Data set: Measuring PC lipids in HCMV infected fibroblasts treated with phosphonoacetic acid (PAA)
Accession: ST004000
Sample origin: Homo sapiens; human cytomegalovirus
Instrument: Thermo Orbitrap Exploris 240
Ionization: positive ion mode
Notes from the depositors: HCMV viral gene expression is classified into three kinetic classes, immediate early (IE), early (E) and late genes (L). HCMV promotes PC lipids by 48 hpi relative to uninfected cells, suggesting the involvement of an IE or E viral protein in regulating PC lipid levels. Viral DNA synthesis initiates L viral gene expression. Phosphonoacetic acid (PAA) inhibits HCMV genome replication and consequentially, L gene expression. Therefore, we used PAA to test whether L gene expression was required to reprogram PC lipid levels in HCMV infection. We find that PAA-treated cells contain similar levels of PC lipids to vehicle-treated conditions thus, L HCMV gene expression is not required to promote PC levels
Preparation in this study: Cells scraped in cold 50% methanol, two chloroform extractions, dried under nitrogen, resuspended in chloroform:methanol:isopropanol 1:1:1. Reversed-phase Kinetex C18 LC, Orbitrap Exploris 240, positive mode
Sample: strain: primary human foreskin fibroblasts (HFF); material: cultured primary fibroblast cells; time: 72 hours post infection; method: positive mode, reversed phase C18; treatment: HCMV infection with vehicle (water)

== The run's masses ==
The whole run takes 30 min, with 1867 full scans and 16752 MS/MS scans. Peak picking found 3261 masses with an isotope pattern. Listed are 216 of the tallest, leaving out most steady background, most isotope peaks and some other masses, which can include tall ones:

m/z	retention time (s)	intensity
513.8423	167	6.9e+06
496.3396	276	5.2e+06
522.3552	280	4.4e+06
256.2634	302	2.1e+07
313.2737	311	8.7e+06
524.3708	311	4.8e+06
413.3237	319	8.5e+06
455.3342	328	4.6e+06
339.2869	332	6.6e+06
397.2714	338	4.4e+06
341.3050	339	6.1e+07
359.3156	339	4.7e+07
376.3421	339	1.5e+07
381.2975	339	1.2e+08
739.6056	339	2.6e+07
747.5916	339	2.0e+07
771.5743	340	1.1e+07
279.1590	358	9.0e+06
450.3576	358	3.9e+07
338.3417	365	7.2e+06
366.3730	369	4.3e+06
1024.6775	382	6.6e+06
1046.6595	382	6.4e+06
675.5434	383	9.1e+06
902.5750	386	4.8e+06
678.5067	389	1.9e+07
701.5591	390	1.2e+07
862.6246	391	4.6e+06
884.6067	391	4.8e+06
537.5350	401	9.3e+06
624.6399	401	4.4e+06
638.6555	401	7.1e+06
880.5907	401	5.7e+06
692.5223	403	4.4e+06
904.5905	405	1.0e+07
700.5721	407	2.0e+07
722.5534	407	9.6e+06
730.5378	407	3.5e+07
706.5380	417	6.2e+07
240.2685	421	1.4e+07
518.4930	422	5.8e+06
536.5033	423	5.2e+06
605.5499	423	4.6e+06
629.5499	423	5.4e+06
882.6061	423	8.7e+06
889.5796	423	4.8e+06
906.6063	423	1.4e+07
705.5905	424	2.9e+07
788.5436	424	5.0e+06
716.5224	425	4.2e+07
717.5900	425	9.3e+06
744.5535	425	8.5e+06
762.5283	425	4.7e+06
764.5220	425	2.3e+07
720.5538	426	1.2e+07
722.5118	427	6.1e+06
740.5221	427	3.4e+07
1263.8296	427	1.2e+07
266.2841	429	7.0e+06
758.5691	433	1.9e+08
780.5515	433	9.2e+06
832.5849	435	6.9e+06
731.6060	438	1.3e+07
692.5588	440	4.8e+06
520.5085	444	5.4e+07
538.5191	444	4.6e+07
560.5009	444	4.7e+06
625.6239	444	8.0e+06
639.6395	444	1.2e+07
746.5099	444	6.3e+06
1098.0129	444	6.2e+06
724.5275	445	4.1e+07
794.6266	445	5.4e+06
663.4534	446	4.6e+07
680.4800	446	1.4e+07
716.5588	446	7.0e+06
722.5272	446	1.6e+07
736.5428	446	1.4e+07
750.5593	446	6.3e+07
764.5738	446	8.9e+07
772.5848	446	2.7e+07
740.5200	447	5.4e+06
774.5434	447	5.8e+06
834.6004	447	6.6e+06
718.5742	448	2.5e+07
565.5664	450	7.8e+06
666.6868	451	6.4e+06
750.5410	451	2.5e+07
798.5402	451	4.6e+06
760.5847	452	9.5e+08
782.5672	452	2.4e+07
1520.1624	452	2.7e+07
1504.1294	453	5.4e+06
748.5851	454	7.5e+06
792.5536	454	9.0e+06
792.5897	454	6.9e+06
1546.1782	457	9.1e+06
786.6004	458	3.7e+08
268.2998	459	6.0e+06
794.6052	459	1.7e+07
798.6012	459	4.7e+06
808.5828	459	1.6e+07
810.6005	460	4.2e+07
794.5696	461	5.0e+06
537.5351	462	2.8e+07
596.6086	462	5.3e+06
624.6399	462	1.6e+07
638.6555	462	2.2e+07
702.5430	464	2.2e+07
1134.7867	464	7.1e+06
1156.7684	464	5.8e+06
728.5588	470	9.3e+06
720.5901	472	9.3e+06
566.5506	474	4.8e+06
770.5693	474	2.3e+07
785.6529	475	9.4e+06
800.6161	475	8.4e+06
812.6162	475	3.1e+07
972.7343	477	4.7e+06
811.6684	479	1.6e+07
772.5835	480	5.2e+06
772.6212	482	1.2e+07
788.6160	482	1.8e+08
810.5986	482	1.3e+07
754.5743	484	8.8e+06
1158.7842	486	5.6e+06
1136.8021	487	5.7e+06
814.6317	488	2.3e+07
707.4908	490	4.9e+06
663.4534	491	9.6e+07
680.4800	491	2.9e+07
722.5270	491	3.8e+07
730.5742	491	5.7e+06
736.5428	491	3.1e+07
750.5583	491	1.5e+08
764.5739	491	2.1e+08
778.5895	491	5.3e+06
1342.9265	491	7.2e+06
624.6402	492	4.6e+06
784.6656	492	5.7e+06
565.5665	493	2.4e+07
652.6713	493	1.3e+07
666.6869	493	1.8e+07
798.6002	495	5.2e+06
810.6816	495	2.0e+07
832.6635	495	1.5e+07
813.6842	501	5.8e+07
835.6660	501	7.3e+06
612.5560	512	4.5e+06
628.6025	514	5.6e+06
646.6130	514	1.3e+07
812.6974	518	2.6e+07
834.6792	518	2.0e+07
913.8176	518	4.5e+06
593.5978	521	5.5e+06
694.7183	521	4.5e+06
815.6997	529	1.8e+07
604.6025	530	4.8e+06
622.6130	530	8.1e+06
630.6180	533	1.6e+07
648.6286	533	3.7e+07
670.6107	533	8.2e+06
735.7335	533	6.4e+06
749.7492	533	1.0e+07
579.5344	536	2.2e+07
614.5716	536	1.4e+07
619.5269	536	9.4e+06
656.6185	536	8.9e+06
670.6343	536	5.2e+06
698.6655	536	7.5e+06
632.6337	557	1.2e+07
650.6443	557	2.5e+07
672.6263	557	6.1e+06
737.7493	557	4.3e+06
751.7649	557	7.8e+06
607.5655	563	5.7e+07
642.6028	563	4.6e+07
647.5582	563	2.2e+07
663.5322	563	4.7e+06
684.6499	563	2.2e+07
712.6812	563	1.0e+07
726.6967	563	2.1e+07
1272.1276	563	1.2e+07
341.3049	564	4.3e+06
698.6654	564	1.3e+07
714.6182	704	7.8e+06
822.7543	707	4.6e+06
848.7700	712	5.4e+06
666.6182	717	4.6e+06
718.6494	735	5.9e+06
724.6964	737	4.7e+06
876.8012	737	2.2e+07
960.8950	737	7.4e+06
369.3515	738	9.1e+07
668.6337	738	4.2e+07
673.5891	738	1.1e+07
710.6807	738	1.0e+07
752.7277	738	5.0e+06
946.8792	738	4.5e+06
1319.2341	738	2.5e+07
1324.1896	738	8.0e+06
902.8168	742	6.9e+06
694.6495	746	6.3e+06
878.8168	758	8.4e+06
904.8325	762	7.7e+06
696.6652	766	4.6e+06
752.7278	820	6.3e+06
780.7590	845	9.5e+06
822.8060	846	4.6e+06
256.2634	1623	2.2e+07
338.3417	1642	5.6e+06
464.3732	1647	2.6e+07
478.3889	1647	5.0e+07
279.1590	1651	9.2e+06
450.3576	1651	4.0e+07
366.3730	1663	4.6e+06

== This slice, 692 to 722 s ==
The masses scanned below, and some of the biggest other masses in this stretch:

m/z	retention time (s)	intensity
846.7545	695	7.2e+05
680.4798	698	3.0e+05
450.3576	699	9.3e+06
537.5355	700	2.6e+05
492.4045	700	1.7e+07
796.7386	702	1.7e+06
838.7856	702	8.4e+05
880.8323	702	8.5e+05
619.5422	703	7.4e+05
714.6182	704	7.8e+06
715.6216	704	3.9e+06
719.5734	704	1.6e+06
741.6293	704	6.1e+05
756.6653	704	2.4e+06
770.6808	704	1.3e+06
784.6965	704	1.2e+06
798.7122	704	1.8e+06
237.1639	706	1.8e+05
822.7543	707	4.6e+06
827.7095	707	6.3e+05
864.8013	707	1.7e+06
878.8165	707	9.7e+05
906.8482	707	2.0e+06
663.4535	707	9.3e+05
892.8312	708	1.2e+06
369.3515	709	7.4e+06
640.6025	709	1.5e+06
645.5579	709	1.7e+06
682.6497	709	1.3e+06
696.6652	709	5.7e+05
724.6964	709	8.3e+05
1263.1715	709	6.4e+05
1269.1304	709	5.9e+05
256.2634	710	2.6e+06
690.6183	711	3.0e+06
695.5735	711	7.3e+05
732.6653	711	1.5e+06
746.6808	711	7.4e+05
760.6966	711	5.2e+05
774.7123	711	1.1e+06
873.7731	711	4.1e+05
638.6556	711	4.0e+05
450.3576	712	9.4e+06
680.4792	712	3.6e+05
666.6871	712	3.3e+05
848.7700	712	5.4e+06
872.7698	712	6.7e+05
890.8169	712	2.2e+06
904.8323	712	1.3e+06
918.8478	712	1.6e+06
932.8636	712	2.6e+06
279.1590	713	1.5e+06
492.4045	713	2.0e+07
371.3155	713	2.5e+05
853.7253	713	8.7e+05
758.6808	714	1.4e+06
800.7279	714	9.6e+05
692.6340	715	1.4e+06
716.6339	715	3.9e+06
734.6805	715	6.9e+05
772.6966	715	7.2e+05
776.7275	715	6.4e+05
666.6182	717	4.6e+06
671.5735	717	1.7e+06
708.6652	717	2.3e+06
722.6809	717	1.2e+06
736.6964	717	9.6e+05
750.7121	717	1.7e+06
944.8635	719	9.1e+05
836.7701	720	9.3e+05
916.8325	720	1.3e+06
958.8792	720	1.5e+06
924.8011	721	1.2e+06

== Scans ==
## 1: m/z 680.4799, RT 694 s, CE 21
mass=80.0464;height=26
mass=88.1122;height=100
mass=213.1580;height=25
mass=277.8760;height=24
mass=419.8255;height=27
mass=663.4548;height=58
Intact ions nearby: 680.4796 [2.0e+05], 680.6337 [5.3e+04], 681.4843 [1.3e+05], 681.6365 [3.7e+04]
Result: The ion is C42H67NO4P+. This ion alone may not settle the call. (p = 0.92).
Peak assignments: 663.4548: C42H64O4P+ (loss of NH3)

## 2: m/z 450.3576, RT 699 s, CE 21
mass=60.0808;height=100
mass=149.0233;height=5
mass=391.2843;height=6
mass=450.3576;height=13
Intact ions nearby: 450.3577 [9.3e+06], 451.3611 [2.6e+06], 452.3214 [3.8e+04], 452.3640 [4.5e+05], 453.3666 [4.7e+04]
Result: The ion is C27H48NO4+. (p = 0.97).
Peak assignments: 60.0808: C3H10N+; 149.0233: C8H5O3+; 391.2843: C24H39O4+ (loss of C3H9N); 450.3576: C27H48NO4+ precursor

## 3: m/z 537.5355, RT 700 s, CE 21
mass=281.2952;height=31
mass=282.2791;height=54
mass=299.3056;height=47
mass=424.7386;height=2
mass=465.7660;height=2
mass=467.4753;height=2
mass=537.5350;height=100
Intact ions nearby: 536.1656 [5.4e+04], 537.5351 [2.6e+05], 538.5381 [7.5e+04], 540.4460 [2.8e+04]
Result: The ion is C34H69N2O2+. (p = 1.00).
Peak assignments: 281.2952: C18H37N2+; 282.2791: C18H36NO+; 299.3056: C18H39N2O+; 537.5350: C34H69N2O2+ precursor

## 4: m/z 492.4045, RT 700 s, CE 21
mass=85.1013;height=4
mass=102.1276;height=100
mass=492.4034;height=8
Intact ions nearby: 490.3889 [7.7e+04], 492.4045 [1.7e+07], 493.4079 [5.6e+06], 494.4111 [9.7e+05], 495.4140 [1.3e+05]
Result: Tentative composition C30H54NO4+. (p = 0.51).
Peak assignments: 85.1013: C6H13+; 102.1276: C6H16N+; 492.4034: C30H54NO4+ precursor

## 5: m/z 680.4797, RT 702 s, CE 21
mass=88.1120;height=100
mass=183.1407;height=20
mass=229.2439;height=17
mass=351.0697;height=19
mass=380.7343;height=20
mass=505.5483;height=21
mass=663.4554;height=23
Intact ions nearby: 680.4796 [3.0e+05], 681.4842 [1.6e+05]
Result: The ion is C42H67NO4P+. This ion alone may not settle the call. (p = 0.93).
Peak assignments: 663.4554: C42H64O4P+ (loss of NH3)

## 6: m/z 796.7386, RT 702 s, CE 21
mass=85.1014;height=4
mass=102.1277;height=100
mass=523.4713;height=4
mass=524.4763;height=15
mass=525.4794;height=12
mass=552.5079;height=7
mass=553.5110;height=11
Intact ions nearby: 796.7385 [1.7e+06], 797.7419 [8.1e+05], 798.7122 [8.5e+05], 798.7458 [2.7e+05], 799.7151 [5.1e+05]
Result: The ion is C49H98NO6+. (p = 0.98).
Peak assignments: 85.1014: C6H13+

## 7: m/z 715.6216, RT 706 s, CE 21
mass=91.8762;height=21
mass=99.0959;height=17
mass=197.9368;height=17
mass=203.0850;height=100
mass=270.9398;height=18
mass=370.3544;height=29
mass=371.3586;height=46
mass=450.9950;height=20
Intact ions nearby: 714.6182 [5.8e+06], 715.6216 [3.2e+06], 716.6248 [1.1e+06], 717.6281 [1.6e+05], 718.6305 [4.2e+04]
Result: Tentative composition C49H80NO2+. What was isolated is the M+1 isotope of that ion.

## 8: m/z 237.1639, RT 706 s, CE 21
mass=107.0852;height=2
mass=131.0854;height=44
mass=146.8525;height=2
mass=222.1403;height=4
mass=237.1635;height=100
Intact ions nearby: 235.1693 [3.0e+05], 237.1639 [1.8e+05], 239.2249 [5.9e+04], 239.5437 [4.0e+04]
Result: The ion is C18H21+. (p = 0.99).
Peak assignments: 107.0852: C8H11+; 131.0854: C10H11+; 237.1635: C18H21+ precursor

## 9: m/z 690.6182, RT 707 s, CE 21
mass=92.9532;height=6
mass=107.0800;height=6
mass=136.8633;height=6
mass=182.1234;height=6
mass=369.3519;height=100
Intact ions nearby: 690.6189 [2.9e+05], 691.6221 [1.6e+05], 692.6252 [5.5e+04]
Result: [M+NH4]+ of CE 20:4, C47H76O2 (rule-based lipid annotation).
Peak assignments: 369.3519: C27H45+

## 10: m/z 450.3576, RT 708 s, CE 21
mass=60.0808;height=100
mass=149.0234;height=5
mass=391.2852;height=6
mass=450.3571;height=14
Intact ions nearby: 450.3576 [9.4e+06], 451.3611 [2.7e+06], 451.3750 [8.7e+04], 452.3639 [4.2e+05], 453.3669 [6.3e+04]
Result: The ion is C27H48NO4+. (p = 0.97).
Peak assignments: 60.0808: C3H10N+; 149.0234: C8H5O3+; 391.2852: C24H39O4+ (loss of C3H9N); 450.3571: C27H48NO4+ precursor

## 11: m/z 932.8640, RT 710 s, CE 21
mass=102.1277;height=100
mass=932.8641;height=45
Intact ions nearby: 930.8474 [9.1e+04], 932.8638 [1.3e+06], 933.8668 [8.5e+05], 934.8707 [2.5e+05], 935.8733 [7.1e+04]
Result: Tentative composition C59H114NO6+. (p = 0.54)

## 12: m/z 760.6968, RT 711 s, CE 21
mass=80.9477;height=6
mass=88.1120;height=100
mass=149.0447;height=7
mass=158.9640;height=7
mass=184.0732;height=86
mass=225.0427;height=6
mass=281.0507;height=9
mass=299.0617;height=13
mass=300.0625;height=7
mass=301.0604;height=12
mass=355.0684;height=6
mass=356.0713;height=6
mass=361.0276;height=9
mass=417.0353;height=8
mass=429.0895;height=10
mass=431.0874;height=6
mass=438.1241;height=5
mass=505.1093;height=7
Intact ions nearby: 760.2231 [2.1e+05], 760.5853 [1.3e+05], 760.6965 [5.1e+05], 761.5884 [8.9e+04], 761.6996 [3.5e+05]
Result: Unassigned.

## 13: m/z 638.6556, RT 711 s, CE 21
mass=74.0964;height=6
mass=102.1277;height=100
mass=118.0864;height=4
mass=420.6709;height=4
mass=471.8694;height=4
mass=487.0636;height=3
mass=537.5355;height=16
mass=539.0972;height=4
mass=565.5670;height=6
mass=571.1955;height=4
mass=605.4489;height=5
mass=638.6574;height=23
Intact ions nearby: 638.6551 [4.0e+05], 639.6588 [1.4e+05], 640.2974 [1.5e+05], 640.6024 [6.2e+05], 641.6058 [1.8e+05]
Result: Candidate ion formulas, none certain: C40H84N3O2+ 0.46.

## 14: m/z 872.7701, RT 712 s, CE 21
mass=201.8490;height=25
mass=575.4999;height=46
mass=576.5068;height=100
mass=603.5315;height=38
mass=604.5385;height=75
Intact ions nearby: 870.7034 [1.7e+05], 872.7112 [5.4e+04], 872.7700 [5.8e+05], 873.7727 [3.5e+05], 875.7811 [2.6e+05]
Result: The ion is C55H102NO6+.

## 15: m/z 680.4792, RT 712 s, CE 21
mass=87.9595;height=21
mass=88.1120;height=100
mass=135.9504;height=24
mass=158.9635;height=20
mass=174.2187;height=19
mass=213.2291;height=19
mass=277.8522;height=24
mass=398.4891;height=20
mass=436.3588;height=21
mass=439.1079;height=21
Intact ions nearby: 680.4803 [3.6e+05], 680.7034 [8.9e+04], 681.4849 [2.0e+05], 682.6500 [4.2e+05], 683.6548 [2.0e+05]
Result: The ion is C42H67NO4P+. This ion alone may not settle the call. Much of the strong signal is not assigned to this ion.

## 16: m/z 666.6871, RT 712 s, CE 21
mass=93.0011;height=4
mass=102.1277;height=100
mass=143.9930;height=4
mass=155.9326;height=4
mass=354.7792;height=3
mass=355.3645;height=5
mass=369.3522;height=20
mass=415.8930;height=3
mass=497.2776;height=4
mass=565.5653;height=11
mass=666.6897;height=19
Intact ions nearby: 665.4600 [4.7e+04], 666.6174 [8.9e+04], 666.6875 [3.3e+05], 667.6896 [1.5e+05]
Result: Candidate ion formulas, none certain: C42H88N3O2+ 0.35.

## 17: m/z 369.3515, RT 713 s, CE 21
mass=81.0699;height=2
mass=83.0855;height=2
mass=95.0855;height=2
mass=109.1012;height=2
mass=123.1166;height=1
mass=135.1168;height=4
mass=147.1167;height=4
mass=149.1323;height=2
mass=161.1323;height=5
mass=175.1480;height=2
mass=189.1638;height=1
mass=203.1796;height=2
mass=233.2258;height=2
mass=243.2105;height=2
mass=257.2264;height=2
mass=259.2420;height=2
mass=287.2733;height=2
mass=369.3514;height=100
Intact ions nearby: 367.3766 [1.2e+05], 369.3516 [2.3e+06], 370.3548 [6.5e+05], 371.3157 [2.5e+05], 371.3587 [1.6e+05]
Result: The ion is C27H45+. Possibly formed in the source. (p = 1.00).
Peak assignments: 81.0699: C6H9+; 83.0855: C6H11+; 95.0855: C7H11+; 109.1012: C8H13+; 123.1166: C9H15+; 135.1168: C10H15+; 147.1167: C11H15+; 149.1323: C11H17+; 161.1323: C12H17+; 175.1480: C13H19+; 189.1638: C14H21+; 203.1796: C15H23+; 233.2258: C17H29+; 243.2105: C18H27+; 257.2264: C19H29+; 259.2420: C19H31+; 287.2733: C21H35+ (loss of C6H10); 369.3514: C27H45+ precursor

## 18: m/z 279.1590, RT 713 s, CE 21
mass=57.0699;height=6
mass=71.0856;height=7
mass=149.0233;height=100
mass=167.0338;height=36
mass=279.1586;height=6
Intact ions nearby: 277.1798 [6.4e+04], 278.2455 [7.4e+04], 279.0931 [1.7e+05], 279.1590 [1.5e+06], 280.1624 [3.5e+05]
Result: [M+H]+ of C16H22O4; best candidate, uncertain: MEHP, CCCCC(CC)COC(=O)c1ccccc1C(=O)O. (p = 0.67). Class: Benzene and substituted derivatives.
Possible structures for C16H22O4 [M+H]+ (probability): MEHP, CCCCC(CC)COC(=O)c1ccccc1C(=O)O (67%); Octyl hydrogen phthalate, CCCCCCCCOC(=O)c1ccccc1C(=O)O (4%); none of these (29%)
Peak assignments: 57.0699: C4H9+; 71.0856: C5H11+; 149.0233: C8H5O3+; 167.0338: C8H7O4+; 279.1586: C16H23O4+ precursor

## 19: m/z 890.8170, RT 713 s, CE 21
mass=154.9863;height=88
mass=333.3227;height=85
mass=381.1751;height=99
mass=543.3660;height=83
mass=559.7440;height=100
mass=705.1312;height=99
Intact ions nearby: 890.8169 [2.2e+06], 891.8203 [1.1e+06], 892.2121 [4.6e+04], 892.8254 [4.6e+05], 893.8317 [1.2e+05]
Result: Tentative composition C56H108NO6+. A better scan would help confirm this.

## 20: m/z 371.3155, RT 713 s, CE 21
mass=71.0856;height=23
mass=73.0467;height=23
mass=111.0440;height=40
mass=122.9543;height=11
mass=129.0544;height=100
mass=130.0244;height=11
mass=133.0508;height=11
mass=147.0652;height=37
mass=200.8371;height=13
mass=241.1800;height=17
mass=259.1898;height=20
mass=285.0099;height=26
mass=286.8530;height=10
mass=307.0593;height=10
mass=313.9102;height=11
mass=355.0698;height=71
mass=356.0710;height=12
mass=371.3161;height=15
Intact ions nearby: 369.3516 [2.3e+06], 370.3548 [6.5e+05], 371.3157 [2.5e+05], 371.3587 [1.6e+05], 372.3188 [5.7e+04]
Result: Likely Di(2-ethylhexyl) adipate, CCCCC(CC)COC(=O)CCCCC(=O)OCC(CC)CCCC (C22H42O4, [M+H]+). (p = 0.70). Class: Fatty Acyls. A better scan would help confirm this.
Possible structures for C22H42O4 [M+H]+ (probability): Di(2-ethylhexyl) adipate, CCCCC(CC)COC(=O)CCCCC(=O)OCC(CC)CCCC (70%); Dioctyl adipate, CCCCCCCCOC(=O)CCCCC(=O)OCCCCCCCC (6%); none of these (24%)
Peak assignments: 71.0856: C5H11+; 111.0440: C6H7O2+; 129.0544: C6H9O3+; 147.0652: C6H11O4+; 241.1800: C14H25O3+; 259.1898: C14H27O4+; 371.3161: C22H43O4+ precursor

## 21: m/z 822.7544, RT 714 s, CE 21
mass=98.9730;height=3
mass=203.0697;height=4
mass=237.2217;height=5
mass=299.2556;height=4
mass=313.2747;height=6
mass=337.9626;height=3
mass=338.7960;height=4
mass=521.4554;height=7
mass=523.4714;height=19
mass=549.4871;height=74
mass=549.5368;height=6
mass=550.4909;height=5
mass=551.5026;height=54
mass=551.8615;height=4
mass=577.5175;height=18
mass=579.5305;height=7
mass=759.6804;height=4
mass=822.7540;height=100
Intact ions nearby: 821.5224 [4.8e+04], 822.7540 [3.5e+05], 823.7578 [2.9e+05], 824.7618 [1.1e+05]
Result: Lipid: TG 48:1 (C51H96O6, [M+NH4]+).
Peak assignments: 203.0697: C12H11O3+; 237.2217: C16H29O+; 521.4554: C33H61O4+; 523.4714: C33H63O4+; 549.4871: C35H65O4+; 551.5026: C35H67O4+; 577.5175: C37H69O4+; 822.7540: C51H100NO6+ precursor

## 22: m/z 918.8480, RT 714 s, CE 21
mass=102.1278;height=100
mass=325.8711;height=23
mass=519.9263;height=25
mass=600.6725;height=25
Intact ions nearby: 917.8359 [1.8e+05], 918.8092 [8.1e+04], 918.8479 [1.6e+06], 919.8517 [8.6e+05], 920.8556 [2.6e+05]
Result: The ion is C58H112NO6+. (p = 0.94)

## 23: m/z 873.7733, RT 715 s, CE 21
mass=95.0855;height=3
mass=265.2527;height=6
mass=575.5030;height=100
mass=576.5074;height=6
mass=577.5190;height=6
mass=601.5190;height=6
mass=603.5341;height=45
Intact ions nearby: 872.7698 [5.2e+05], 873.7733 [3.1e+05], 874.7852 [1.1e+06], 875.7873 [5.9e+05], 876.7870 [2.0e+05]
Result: Tentative composition C55H102NO6+.

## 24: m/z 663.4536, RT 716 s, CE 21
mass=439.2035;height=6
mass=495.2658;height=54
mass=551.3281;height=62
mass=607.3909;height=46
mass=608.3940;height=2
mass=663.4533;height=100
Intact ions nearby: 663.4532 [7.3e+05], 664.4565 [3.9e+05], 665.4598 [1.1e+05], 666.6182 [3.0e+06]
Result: Likely Tris(2,4-di-tert-butylphenyl)phosphate, CC(C)(C)c1ccc(OP(=O)(Oc2ccc(C(C)(C)C)cc2C(C)(C)C)Oc2ccc(C(C)(C)C)cc2C(C)(C)C)c(C(C)(C)C)c1 (C42H63O4P, [M+H]+). (p = 0.81).
Possible structures for C42H63O4P [M+H]+ (probability): Tris(2,4-di-tert-butylphenyl)phosphate, CC(C)(C)c1ccc(OP(=O)(Oc2ccc(C(C)(C)C)cc2C(C)(C)C)Oc2ccc(C(C)(C)C)cc2C(C)(C)C)c(C(C)(C)C)c1 (81%); none of these (19%)
Peak assignments: 439.2035: C26H32O4P+; 495.2658: C30H40O4P+; 551.3281: C34H48O4P+; 607.3909: C38H56O4P+ (loss of C4H8); 663.4533: C42H64O4P+ precursor

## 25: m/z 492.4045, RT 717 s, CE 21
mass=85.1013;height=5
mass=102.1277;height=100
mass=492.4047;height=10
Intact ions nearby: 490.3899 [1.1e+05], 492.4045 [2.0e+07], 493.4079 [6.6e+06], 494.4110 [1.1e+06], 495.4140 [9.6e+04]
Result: Tentative composition C30H54NO4+. (p = 0.73).
Peak assignments: 85.1013: C6H13+; 102.1277: C6H16N+; 492.4047: C30H54NO4+ precursor

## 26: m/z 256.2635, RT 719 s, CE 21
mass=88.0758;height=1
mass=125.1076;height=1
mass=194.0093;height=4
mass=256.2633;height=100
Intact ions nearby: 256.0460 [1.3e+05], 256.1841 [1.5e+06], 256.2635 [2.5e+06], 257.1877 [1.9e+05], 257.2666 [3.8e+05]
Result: The ion is C16H34NO+. Possibly formed in the source.

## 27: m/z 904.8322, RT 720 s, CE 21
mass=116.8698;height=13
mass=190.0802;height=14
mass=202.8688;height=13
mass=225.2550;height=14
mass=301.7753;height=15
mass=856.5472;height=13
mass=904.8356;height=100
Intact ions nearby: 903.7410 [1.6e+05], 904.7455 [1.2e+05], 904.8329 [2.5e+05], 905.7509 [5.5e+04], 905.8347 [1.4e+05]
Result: Tentative composition C57H110NO6+. A better scan would help confirm this.

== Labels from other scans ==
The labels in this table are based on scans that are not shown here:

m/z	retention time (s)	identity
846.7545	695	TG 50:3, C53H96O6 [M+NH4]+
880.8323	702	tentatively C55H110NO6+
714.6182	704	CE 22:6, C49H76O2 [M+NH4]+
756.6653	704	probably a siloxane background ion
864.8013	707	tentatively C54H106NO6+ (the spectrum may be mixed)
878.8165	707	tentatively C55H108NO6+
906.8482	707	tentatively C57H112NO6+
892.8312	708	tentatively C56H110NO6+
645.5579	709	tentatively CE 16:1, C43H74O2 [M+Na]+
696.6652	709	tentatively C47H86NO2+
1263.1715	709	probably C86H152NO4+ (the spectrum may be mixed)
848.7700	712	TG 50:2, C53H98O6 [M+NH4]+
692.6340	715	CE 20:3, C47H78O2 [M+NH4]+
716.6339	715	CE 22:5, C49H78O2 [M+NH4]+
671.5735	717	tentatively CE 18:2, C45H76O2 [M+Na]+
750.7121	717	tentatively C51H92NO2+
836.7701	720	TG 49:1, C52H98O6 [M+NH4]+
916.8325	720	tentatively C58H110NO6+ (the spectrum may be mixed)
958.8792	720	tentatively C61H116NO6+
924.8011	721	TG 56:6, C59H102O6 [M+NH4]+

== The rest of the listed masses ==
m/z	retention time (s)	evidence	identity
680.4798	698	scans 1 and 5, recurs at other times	probably C42H67NO4P+ (perhaps background, or a peak's tail)
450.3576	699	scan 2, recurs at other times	C27H48NO4+ (perhaps background, or a peak's tail)
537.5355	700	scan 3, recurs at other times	C34H69N2O2+ (perhaps background, or a peak's tail)
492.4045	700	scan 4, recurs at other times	tentatively C30H54NO4+ (perhaps background, or a peak's tail)
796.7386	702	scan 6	C49H98NO6+
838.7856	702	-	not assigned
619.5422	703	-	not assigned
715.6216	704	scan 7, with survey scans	probably an isotope peak of 714.6182
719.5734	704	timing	probably [M+Na]+ of the molecule that gives 714.6182 (CE 22:6)
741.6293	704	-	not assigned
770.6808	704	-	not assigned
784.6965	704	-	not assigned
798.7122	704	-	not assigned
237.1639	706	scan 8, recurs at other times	C18H21+ (perhaps background, or a peak's tail)
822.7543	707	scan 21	TG 48:1, C51H96O6 [M+NH4]+
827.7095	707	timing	probably [M+Na]+ of the molecule that gives 822.7543 (TG 48:1)
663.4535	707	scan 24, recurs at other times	likely Tris(2,4-di-tert-butylphenyl)phosphate, C42H63O4P [M+H]+, usually a lab contaminant (perhaps background, or a peak's tail)
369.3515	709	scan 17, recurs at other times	C27H45+ (perhaps background, or a peak's tail)
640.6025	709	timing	probably [M+NH4]+ of the molecule that gives 645.5579 (tentatively CE 16:1)
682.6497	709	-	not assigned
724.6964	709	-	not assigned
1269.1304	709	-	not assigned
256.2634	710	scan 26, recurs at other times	probably C16H34NO+ (perhaps background, or a peak's tail)
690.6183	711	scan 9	CE 20:4, C47H76O2 [M+NH4]+
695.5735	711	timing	probably [M+Na]+ of the molecule that gives 690.6183 (CE 20:4)
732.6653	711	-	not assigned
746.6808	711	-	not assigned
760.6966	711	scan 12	not assigned
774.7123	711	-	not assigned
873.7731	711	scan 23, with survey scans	probably an isotope peak of 872.7698
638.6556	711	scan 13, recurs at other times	not assigned (perhaps background, or a peak's tail)
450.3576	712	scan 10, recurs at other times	C27H48NO4+ (perhaps background, or a peak's tail)
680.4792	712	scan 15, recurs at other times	probably C42H67NO4P+ (the spectrum may be mixed) (perhaps background, or a peak's tail)
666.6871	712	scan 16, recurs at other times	not assigned (perhaps background, or a peak's tail)
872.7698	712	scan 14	probably C55H102NO6+
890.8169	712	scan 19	tentatively C56H108NO6+
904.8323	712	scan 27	tentatively C57H110NO6+
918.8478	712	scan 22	C58H112NO6+
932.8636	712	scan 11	tentatively C59H114NO6+
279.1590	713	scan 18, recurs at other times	tentatively MEHP, C16H22O4 [M+H]+, usually a lab contaminant (perhaps background, or a peak's tail)
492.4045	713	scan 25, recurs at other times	tentatively C30H54NO4+ (perhaps background, or a peak's tail)
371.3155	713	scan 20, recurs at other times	likely Di(2-ethylhexyl) adipate, C22H42O4 [M+H]+, usually a lab contaminant (perhaps background, or a peak's tail)
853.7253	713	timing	probably [M+Na]+ of the molecule that gives 848.7700 (TG 50:2)
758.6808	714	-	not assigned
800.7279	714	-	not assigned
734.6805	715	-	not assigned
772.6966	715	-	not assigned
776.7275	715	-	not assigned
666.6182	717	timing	probably [M+NH4]+ of the molecule that gives 671.5735 (tentatively CE 18:2)
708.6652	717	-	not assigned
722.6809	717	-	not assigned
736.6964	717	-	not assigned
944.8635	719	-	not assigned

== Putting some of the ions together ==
- At 704 s, 2 masses probably come from one molecule, CE 22:6 (C49H76O2): 714.6182 [M+NH4]+ and 719.5734 [M+Na]+.
- At 707 s, 2 masses probably come from one molecule, TG 48:1 (C51H96O6): 822.7543 [M+NH4]+ and 827.7095 [M+Na]+.
- At 709 s, 2 masses probably come from one molecule, tentatively CE 16:1 (C43H74O2): 645.5579 [M+Na]+ and 640.6025 [M+NH4]+.
- At 711 s, 2 masses probably come from one molecule, CE 20:4 (C47H76O2): 690.6183 [M+NH4]+ and 695.5735 [M+Na]+.
- At 712 s, 2 masses probably come from one molecule, TG 50:2 (C53H98O6): 848.7700 [M+NH4]+ and 853.7253 [M+Na]+.
- At 717 s, 2 masses probably come from one molecule, tentatively CE 18:2 (C45H76O2): 671.5735 [M+Na]+ and 666.6182 [M+NH4]+.